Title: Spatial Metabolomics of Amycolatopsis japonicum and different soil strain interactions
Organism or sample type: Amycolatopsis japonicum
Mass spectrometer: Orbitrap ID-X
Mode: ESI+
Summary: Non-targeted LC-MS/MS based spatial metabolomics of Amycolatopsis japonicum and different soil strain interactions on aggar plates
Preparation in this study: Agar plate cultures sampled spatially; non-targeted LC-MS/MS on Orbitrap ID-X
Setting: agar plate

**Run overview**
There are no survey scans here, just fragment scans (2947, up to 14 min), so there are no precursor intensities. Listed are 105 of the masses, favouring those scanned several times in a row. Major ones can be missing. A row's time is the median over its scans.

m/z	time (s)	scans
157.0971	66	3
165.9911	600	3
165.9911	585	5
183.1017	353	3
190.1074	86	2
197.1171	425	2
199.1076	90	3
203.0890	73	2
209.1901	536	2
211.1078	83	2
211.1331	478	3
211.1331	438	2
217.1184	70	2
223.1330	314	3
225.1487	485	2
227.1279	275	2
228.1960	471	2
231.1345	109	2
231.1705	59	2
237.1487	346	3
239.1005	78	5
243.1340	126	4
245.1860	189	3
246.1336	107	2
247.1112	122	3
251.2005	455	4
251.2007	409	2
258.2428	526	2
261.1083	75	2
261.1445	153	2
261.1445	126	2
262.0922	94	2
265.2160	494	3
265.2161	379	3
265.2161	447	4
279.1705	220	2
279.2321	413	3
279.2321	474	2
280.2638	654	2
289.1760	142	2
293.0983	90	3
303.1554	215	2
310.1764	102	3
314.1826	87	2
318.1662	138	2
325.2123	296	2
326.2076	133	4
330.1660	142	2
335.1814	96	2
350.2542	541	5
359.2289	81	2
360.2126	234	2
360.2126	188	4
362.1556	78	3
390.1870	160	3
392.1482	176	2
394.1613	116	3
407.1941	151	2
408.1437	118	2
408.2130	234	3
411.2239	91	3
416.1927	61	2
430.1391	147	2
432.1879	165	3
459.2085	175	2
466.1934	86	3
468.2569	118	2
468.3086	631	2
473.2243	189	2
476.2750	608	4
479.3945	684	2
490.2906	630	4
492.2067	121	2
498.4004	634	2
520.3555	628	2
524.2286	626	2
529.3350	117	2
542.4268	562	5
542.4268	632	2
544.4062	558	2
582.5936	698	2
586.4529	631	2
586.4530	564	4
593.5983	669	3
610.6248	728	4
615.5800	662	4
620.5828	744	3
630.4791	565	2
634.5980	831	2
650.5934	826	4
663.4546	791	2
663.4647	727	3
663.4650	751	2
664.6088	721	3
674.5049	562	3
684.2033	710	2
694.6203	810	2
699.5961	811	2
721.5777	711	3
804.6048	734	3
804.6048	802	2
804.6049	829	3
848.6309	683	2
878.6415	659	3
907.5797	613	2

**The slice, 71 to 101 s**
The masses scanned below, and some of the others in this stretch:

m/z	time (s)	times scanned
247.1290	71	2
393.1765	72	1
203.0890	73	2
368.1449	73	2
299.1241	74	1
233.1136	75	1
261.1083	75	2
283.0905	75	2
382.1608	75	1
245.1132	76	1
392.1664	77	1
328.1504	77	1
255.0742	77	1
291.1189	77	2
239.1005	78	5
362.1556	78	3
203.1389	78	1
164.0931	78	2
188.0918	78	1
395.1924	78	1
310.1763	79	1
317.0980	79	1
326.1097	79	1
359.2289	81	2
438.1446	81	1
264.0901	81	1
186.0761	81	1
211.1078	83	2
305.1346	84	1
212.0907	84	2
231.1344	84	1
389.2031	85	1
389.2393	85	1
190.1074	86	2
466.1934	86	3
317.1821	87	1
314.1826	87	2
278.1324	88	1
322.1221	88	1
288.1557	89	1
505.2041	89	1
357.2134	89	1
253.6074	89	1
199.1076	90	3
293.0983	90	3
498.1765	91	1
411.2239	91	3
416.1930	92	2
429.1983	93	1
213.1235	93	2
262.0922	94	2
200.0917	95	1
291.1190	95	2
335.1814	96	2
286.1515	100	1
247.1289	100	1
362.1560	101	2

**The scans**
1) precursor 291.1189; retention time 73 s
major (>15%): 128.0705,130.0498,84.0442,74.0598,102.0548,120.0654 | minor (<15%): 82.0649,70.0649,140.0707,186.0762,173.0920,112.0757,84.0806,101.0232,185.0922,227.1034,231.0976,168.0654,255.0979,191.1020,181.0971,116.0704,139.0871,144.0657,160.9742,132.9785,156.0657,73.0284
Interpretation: Ion C11H19N2O7+, likely [M+H]+ of C11H18N2O7; structure open.
Ranked candidates for C11H18N2O7 [M+H]+: 0.13 CC(=O)NC(CCC(=O)NC(C(=O)O)C(C)O)C(=O)O (in silico) | 0.87 other
Assigned peaks: 231.0976 C9H15N2O5+ (loss of C2H4O2) | 186.0762 C8H12NO4+ (loss of C3H7NO3) | 185.0922 C8H13N2O3+ (loss of C3H6O4) | 173.0920 C7H13N2O3+ (loss of C4H6O4) | 140.0707 C7H10NO2+ (loss of C4H9NO5) | 130.0498 C5H8NO3+ (loss of C6H11NO4) | 128.0705 C6H10NO2+ (loss of C5H9NO5) | 120.0654 C4H10NO3+ (loss of C7H9NO4) | 112.0757 C6H10NO+ (loss of C5H9NO6) | 102.0548 C4H8NO2+ (loss of C7H11NO5) | 101.0232 C4H5O3+ (loss of C7H14N2O4) | 84.0806 C5H10N+ | 84.0442 C4H6NO+ | 82.0649 C5H8N+ | 74.0598 C3H8NO+ | 70.0649 C4H8N+

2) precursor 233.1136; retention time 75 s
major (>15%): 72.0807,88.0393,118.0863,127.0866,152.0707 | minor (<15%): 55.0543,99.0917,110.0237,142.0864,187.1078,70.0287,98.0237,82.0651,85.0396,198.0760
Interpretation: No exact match. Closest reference: aspartylleucine, CC(C)CC(NC(=O)C(N)CC(=O)O)C(=O)O ([M+H]+ 247.1288), shifted by -14.0157 (-CH2). 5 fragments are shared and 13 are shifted. So [M+H]+ of C9H16N2O5. Treat the relationship as a lead only.
Assigned peaks: 198.0760 C9H12NO4+ (loss of H2O + NH3) | 187.1078 C8H15N2O3+ (loss of CH2O2) | 152.0707 C8H10NO2+ | 142.0864 C7H12NO2+ (loss of C2H5NO3) | 127.0866 C6H11N2O+ (loss of C3H6O4) | 118.0863 C5H12NO2+ (loss of C4H5NO3) | 110.0237 C5H4NO2+ | 99.0917 C5H11N2+ (loss of C4H6O5) | 98.0237 C4H4NO2+ (loss of C5H13NO3) | 88.0393 C3H6NO2+ (loss of C6H11NO3) | 85.0396 C3H5N2O+ (loss of C6H12O4) | 72.0807 C4H10N+ (loss of C5H7NO5) | 70.0287 C3H4NO+ (loss of C6H13NO4) | 55.0543 C4H7+ (loss of C5H10N2O5)

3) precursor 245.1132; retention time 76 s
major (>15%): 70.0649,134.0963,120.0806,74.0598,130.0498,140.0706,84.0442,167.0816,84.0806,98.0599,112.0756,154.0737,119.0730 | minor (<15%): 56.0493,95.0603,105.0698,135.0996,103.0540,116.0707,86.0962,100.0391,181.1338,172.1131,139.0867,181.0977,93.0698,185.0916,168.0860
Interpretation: Ion formula C10H17N2O5+; adduct and structure open. Class: Carboxylic acids and derivatives.
Assigned peaks: 181.0977 C9H13N2O2+ (loss of CH2O2 + H2O) | 167.0816 C8H11N2O2+ (loss of C2H6O3) | 154.0737 C7H10N2O2+• | 140.0706 C7H10NO2+ (loss of C3H7NO3) | 139.0867 C7H11N2O+ (loss of C3H6O4) | 134.0963 C9H12N+ (loss of CH5NO5) | 130.0498 C5H8NO3+ (loss of C5H9NO2) | 120.0806 C8H10N+ (loss of C2H7NO5) | 119.0730 C8H9N+• | 116.0707 C5H10NO2+ (loss of C5H7NO3) | 112.0756 C6H10NO+ (loss of C4H7NO4) | 105.0698 C8H9+ (loss of C2H8N2O5) | 103.0540 C8H7+ | 100.0391 C4H6NO2+ (loss of C6H11NO3) | 98.0599 C5H8NO+ (loss of C5H9NO4) | 95.0603 C5H7N2+ (loss of C5H10O5) | 86.0962 C5H12N+ (loss of C5H5NO5) | 84.0806 C5H10N+ (loss of C5H7NO5) | 84.0442 C4H6NO+ (loss of C6H11NO4) | 74.0598 C3H8NO+ (loss of C7H9NO4) | 70.0649 C4H8N+ (loss of C6H9NO5) | 56.0493 C3H6N+ (loss of C7H11NO5)

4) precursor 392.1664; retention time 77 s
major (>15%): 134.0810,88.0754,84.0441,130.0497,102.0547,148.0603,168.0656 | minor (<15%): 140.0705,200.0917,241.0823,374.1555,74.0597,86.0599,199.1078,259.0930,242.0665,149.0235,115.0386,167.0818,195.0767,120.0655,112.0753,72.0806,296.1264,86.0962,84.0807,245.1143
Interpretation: Ion C15H26N3O9+, likely [M+H]+ of C15H25N3O9; structure open.
Assigned peaks: 374.1555 C15H24N3O8+ (loss of H2O) | 259.0930 C10H15N2O6+ (loss of C5H11NO3) | 242.0665 C10H12NO6+ (loss of C5H14N2O3) | 241.0823 C10H13N2O5+ (loss of C5H13NO4) | 200.0917 C9H14NO4+ (loss of C6H12N2O5) | 199.1078 C9H15N2O3+ (loss of C6H11NO6) | 168.0656 C8H10NO3+ | 149.0235 C8H5O3+ | 148.0603 C5H10NO4+ | 140.0705 C7H10NO2+ | 134.0810 C5H12NO3+ | 130.0497 C5H8NO3+ | 102.0547 C4H8NO2+ | 88.0754 C4H10NO+ | 86.0599 C4H8NO+ | 84.0441 C4H6NO+ | 74.0597 C3H8NO+

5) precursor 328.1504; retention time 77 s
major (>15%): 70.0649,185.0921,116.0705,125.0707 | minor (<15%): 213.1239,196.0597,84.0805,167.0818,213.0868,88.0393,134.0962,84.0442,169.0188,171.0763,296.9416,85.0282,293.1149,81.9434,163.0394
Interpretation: [M+H]+ of C14H21N3O6; a weak lead is Pro-Asp-Pro, O=C(O)CC(NC(=O)C1CCCN1)C(=O)N1CCCC1C(=O)O or something close to it.
Assigned peaks: 213.1239 C10H17N2O3+ (loss of C4H5NO3) | 213.0868 C9H13N2O4+ (loss of C5H9NO2) | 196.0597 C9H10NO4+ (loss of C5H12N2O2) | 185.0921 C8H13N2O3+ (loss of C6H9NO3) | 167.0818 C8H11N2O2+ (loss of C6H11NO4) | 134.0962 C9H12N+ (loss of C5H10N2O6) | 125.0707 C6H9N2O+ | 116.0705 C5H10NO2+ | 88.0393 C3H6NO2+ | 84.0805 C5H10N+ | 84.0442 C4H6NO+ | 70.0649 C4H8N+

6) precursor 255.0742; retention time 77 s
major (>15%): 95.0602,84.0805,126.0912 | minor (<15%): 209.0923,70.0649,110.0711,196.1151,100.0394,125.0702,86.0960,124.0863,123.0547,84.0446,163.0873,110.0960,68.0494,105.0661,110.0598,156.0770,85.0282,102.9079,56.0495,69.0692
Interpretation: Ion C9H16KN2O4+, likely [M+K]+ of C9H16N2O4; structure open. Another ion of the same compound would help confirm this.
Assigned peaks: 163.0873 C9H11N2O+ | 126.0912 C7H12NO+ (loss of C2H4KNO3) | 125.0702 C6H9N2O+ (loss of C3H7KO3) | 123.0547 C6H7N2O+ | 110.0960 C7H12N+ (loss of C2H4KNO4) | 110.0598 C6H8NO+ (loss of C3H8KNO3) | 105.0661 C3H9N2O2+ (loss of C6H7KO2) | 100.0394 C4H6NO2+ (loss of C5H10KNO2) | 95.0602 C5H7N2+ (loss of C4H9KO4) | 86.0960 C5H12N+ (loss of C4H4KNO4) | 84.0805 C5H10N+ (loss of C4H6KNO4) | 84.0446 C4H6NO+ (loss of C5H10KNO3) | 70.0649 C4H8N+ (loss of C5H8KNO4) | 68.0494 C4H6N+ (loss of C5H10KNO4)

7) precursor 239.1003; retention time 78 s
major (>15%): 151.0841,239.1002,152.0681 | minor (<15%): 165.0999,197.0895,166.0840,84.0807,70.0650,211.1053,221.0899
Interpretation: Appears at about the same time as scan 6, and the two masses fit one molecule, C9H16N2O4, as [M+K]+ there and [M+Na]+ here. [M+Na]+ of C9H16N2O4: 2,5-Bis(acetylamino)pentanoic acid, CC(=O)NCCCC(NC(C)=O)C(=O)O. Class: Carboxylic acids and derivatives.
Ranked candidates for C9H16N2O4 [M+Na]+: 0.92 2,5-Bis(acetylamino)pentanoic acid, CC(=O)NCCCC(NC(C)=O)C(=O)O | 0.08 other
Assigned peaks: 239.1002 precursor | 197.0895 C7H14N2NaO3+ (loss of C2H2O) | 166.0840 C7H13NNaO2+ (loss of C2H3NO2) | 165.0999 C7H14N2NaO+ (loss of C2H2O3) | 152.0681 C6H11NNaO2+ (loss of C3H5NO2) | 151.0841 C6H12N2NaO+ (loss of C3H4O3) | 84.0807 C5H10N+ (loss of C4H6NNaO4)

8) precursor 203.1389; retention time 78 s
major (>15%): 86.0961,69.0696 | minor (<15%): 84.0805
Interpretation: Ion formula C9H19N2O3+; adduct and structure open.
Assigned peaks: 86.0961 C5H12N+ (loss of C4H7NO3) | 69.0696 C5H9+ (loss of C4H10N2O3)

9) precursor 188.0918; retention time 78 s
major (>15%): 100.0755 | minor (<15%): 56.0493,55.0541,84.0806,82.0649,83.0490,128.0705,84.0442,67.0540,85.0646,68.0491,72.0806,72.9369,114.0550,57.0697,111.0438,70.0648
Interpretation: Ion formula C8H14NO4+; adduct and structure open.
Assigned peaks: 128.0705 C6H10NO2+ (loss of C2H4O2) | 100.0755 C5H10NO+ (loss of C3H4O3) | 84.0806 C5H10N+ (loss of C3H4O4) | 84.0442 C4H6NO+ (loss of C4H8O3) | 83.0490 C5H7O+ (loss of C3H7NO3) | 82.0649 C5H8N+ (loss of C3H6O4) | 56.0493 C3H6N+ (loss of C5H8O4) | 55.0541 C4H7+ (loss of C4H7NO4)

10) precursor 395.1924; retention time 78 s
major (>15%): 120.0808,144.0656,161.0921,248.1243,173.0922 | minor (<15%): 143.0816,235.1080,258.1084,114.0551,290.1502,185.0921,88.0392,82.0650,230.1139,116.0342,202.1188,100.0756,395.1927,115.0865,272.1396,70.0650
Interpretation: Ion C18H27N4O6+, likely [M+H]+ of C18H26N4O6; structure open. Class: Carboxylic acids and derivatives.
Assigned peaks: 395.1927 precursor | 258.1084 C10H16N3O5+ (loss of C8H11NO) | 248.1243 C9H18N3O5+ (loss of C9H9NO) | 235.1080 C12H15N2O3+ (loss of C6H12N2O3) | 173.0922 C7H13N2O3+ | 161.0921 C6H13N2O3+ | 144.0656 C6H10NO3+ | 143.0816 C6H11N2O2+ | 120.0808 C8H10N+ | 114.0551 C5H8NO2+

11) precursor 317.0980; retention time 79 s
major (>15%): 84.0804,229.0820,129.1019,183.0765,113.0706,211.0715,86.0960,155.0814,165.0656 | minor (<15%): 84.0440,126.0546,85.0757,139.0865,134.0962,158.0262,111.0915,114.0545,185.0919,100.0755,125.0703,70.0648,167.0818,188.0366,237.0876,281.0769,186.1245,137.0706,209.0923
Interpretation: Ion formula C12H17N2O8+; adduct and structure open.
Assigned peaks: 281.0769 C12H13N2O6+ (loss of 2 H2O) | 237.0876 C11H13N2O4+ (loss of CH4O4) | 229.0820 C9H13N2O5+ (loss of C3H4O3) | 211.0715 C9H11N2O4+ (loss of C3H6O4) | 209.0923 C10H13N2O3+ (loss of C2H4O5) | 185.0919 C8H13N2O3+ (loss of C4H4O5) | 183.0765 C8H11N2O3+ (loss of C4H6O5) | 167.0818 C8H11N2O2+ (loss of C4H6O6) | 165.0656 C8H9N2O2+ (loss of C4H8O6) | 155.0814 C7H11N2O2+ (loss of C5H6O6) | 139.0865 C7H11N2O+ (loss of C5H6O7) | 137.0706 C7H9N2O+ (loss of C5H8O7) | 134.0962 C9H12N+ (loss of C3H5NO8) | 129.1019 C6H13N2O+ (loss of C6H4O7) | 126.0546 C6H8NO2+ (loss of C6H9NO6) | 125.0703 C6H9N2O+ (loss of C6H8O7) | 114.0545 C5H8NO2+ | 113.0706 C5H9N2O+ | 111.0915 C6H11N2+ | 100.0755 C5H10NO+ | 86.0960 C5H12N+ | 85.0757 C4H9N2+ | 84.0804 C5H10N+ | 84.0440 C4H6NO+ | 70.0648 C4H8N+

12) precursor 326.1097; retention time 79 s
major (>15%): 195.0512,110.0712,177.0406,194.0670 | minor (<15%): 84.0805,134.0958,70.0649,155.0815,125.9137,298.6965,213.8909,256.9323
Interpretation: Tentative composition C12H16N5O6+.
Assigned peaks: 195.0512 C7H7N4O3+ (loss of C5H9NO3) | 194.0670 C7H8N5O2+ (loss of C5H8O4) | 177.0406 C7H5N4O2+ (loss of C5H11NO4) | 155.0815 C7H11N2O2+ (loss of C5H5N3O4) | 134.0958 C9H12N+ (loss of C3H4N4O6) | 110.0712 C5H8N3+ | 84.0805 C5H10N+ | 70.0649 C4H8N+

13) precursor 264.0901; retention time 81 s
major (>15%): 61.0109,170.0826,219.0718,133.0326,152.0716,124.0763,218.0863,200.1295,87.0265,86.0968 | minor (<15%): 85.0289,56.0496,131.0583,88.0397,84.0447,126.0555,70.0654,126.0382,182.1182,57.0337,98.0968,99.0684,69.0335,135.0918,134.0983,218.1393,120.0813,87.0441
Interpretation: Tentative composition C10H18NO5S+.

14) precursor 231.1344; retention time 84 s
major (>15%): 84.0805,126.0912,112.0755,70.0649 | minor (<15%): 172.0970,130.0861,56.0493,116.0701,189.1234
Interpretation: [M+H]+ of C10H18N2O4, probably N,N'-Diacetyl-lysine, CC(=O)NCCCCC(NC(C)=O)C(=O)O. Class: Carboxylic acids and derivatives.
Ranked candidates for C10H18N2O4 [M+H]+: 0.72 N,N'-Diacetyl-lysine, CC(=O)NCCCCC(NC(C)=O)C(=O)O | 0.28 other
Assigned peaks: 172.0970 C8H14NO3+ (loss of C2H5NO) | 126.0912 C7H12NO+ (loss of C3H7NO3) | 112.0755 C6H10NO+ (loss of C4H9NO3) | 84.0805 C5H10N+ (loss of C5H9NO4) | 70.0649 C4H8N+ (loss of C6H11NO4)

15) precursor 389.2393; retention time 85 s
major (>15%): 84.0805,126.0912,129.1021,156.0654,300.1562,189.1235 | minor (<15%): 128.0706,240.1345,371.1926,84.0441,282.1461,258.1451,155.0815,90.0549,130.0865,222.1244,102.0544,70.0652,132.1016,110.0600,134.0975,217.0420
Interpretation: Ion C17H33N4O6+, likely [M+H]+ of C17H32N4O6; structure open. This scan alone may not settle the call.
Ranked candidates for C17H32N4O6 [M+H]+: 0.13 Glu-Lys-Leu, CC(C)CC(NC(=O)C(CCCCN)NC(=O)C(N)CCC(=O)O)C(=O)O | 0.04 Glu-Lys-Ile, CCC(C)C(NC(=O)C(CCCCN)NC(=O)C(N)CCC(=O)O)C(=O)O | 0.83 other
Assigned peaks: 300.1562 C15H24O6+• | 258.1451 C11H20N3O4+ (loss of C6H13NO2) | 240.1345 C11H18N3O3+ (loss of C6H15NO3) | 189.1235 C8H17N2O3+ | 156.0654 C7H10NO3+ | 155.0815 C7H11N2O2+ | 130.0865 C6H12NO2+ | 129.1021 C6H13N2O+ | 128.0706 C6H10NO2+ | 126.0912 C7H12NO+ | 90.0549 C3H8NO2+ | 84.0805 C5H10N+ | 84.0441 C4H6NO+

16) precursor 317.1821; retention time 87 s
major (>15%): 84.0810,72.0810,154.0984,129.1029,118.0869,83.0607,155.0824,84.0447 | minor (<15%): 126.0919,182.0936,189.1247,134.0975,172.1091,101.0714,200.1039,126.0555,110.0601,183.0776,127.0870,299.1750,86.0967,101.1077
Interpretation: Ion C13H25N4O5+, likely [M+H]+ of C13H24N4O5; structure open.
Ranked candidates for C13H24N4O5 [M+H]+: 0.49 Gln-Ala-Val, CC(NC(=O)C(N)CCC(N)=O)C(=O)NC(C(=O)O)C(C)C | 0.51 other
Assigned peaks: 182.0936 C10H14O3+• | 129.1029 C6H13N2O+ (loss of C7H12N2O4) | 126.0919 C7H12NO+ (loss of C6H13N3O4) | 118.0869 C5H12NO2+ (loss of C8H13N3O3) | 101.0714 C4H9N2O+ | 84.0810 C5H10N+ | 84.0447 C4H6NO+ | 83.0607 C4H7N2+ | 72.0810 C4H10N+

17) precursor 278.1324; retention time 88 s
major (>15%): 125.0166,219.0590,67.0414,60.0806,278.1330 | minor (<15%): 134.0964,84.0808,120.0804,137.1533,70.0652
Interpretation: Precursor ion composition C14H20N3OS+; no structure assigned.
Assigned peaks: 278.1330 precursor | 219.0590 C11H11N2OS+ (loss of C3H9N) | 134.0964 C9H12N+ (loss of C5H8N2OS) | 125.0166 C5H5N2S+ (loss of C9H15NO) | 120.0804 C8H10N+ (loss of C6H10N2OS) | 84.0808 C5H10N+ (loss of C9H10N2OS) | 60.0806 C3H10N+

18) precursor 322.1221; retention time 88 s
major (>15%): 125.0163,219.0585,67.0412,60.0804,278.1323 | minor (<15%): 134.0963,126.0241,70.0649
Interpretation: Best formula C15H19N3O3S as [M+H]+; not identified further.
Assigned peaks: 278.1323 C14H20N3OS+ (loss of CO2) | 219.0585 C11H11N2OS+ (loss of C4H9NO2) | 134.0963 C9H12N+ (loss of C6H8N2O3S) | 125.0163 C5H5N2S+ (loss of C10H15NO3) | 60.0804 C3H10N+

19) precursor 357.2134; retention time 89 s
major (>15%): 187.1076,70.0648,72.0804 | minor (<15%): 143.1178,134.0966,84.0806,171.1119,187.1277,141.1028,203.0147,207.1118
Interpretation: Ion C16H29N4O5+, likely [M+H]+ of C16H28N4O5; structure open. Class: Polypeptides.
Ranked candidates for C16H28N4O5 [M+H]+: 0.48 CC(NC(=O)C1CCCN1C(=O)C(C)NC(=O)C(N)C(C)C)C(=O)O | 0.15 CC(N)C(=O)NC(C(=O)N1CCCC1C(=O)NC(C)C(=O)O)C(C)C | 0.37 other
Assigned peaks: 187.1076 C8H15N2O3+ (loss of C8H14N2O2) | 143.1178 C7H15N2O+ | 72.0804 C4H10N+ | 70.0648 C4H8N+

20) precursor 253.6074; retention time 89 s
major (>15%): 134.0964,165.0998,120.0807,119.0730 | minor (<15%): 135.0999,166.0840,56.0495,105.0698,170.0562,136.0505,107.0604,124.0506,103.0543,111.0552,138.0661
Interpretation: Unassigned.

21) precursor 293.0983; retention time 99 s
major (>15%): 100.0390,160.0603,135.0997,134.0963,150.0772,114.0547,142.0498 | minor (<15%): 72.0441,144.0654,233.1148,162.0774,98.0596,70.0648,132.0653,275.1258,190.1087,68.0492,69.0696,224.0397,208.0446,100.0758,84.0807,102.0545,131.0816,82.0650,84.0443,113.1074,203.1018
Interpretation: [M+H]+ of C10H16N2O8; best candidate, uncertain: EDDS, O=C(O)CC(NCCNC(CC(=O)O)C(=O)O)C(=O)O.
Ranked candidates for C10H16N2O8 [M+H]+: 0.70 EDDS, O=C(O)CC(NCCNC(CC(=O)O)C(=O)O)C(=O)O | 0.04 CCN(NC(CC(=O)O)C(=O)O)C(CC(=O)O)C(=O)O | 0.03 CC(NC(CC(=O)O)C(=O)O)NC(CC(=O)O)C(=O)O | 0.03 O=COCC(NCCNC(CC(=O)O)C(=O)O)C(=O)O | 0.20 other
Assigned peaks: 224.0397 C6H10NO8+ (loss of C4H7N) | 208.0446 C6H10NO7+ (loss of C4H7NO) | 160.0603 C6H10NO4+ (loss of C4H7NO4) | 144.0654 C6H10NO3+ (loss of C4H7NO5) | 142.0498 C6H8NO3+ (loss of C4H9NO5) | 134.0963 C9H12N+ (loss of CH5NO8) | 132.0653 C5H10NO3+ (loss of C5H7NO5) | 114.0547 C5H8NO2+ (loss of C5H9NO6) | 100.0390 C4H6NO2+ (loss of C6H11NO6) | 98.0596 C5H8NO+ (loss of C5H9NO7) | 72.0441 C3H6NO+ | 70.0648 C4H8N+ | 69.0696 C5H9+ | 68.0492 C4H6N+

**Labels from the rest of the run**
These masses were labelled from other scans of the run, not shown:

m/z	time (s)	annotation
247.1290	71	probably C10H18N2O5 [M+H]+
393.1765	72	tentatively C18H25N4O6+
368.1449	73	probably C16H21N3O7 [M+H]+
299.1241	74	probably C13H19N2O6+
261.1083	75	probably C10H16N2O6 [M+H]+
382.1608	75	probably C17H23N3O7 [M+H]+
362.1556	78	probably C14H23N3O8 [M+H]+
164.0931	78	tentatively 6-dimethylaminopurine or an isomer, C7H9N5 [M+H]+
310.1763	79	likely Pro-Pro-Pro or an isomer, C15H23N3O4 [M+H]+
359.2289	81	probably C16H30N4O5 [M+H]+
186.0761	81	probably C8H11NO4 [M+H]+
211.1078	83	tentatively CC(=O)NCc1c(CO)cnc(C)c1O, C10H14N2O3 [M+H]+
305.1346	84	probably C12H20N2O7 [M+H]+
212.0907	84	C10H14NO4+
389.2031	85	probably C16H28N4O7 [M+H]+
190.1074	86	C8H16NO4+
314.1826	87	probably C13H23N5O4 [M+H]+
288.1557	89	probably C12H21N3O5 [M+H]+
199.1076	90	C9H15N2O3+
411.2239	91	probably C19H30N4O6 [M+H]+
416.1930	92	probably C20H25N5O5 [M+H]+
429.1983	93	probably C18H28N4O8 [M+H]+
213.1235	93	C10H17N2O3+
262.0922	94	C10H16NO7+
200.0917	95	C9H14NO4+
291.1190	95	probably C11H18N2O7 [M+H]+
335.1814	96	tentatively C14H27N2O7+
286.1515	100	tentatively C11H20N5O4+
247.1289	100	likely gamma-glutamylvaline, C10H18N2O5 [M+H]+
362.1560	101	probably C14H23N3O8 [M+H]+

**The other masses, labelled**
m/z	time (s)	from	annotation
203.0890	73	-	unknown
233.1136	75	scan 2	probably C9H16N2O5 [M+H]+
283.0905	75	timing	probably [M+Na]+ of the molecule that gives 261.1083 (C10H16N2O6)
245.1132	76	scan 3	C10H17N2O5+
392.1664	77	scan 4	probably C15H25N3O9 [M+H]+
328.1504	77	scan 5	tentatively Pro-Asp-Pro or an isomer, C14H21N3O6 [M+H]+
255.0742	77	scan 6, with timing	probably [M+K]+ of the molecule that gives 239.1005 (2,5-Bis(acetylamino)pentanoic acid)
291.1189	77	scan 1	probably C11H18N2O7 [M+H]+
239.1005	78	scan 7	2,5-Bis(acetylamino)pentanoic acid, C9H16N2O4 [M+Na]+
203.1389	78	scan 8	C9H19N2O3+
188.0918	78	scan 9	C8H14NO4+
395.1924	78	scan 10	probably C18H26N4O6 [M+H]+
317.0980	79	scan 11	C12H17N2O8+
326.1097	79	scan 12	tentatively C12H16N5O6+
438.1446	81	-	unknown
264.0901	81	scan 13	tentatively C10H18NO5S+
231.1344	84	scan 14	likely N,N'-Diacetyl-lysine, C10H18N2O4 [M+H]+
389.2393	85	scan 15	probably C17H32N4O6 [M+H]+
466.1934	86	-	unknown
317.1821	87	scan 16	probably C13H24N4O5 [M+H]+
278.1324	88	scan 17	C14H20N3OS+
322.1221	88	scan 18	probably C15H19N3O3S [M+H]+
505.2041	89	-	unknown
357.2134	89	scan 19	probably C16H28N4O5 [M+H]+
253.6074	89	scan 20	unknown
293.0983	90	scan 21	tentatively EDDS, C10H16N2O8 [M+H]+
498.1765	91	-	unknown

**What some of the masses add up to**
- At 75 s, 2 masses probably come from one molecule, C10H16N2O6: 261.1083 [M+H]+ and 283.0905 [M+Na]+.
- At 78 s, 2 masses probably come from one molecule, 2,5-Bis(acetylamino)pentanoic acid (C9H16N2O4): 239.1005 [M+Na]+ and 255.0742 [M+K]+.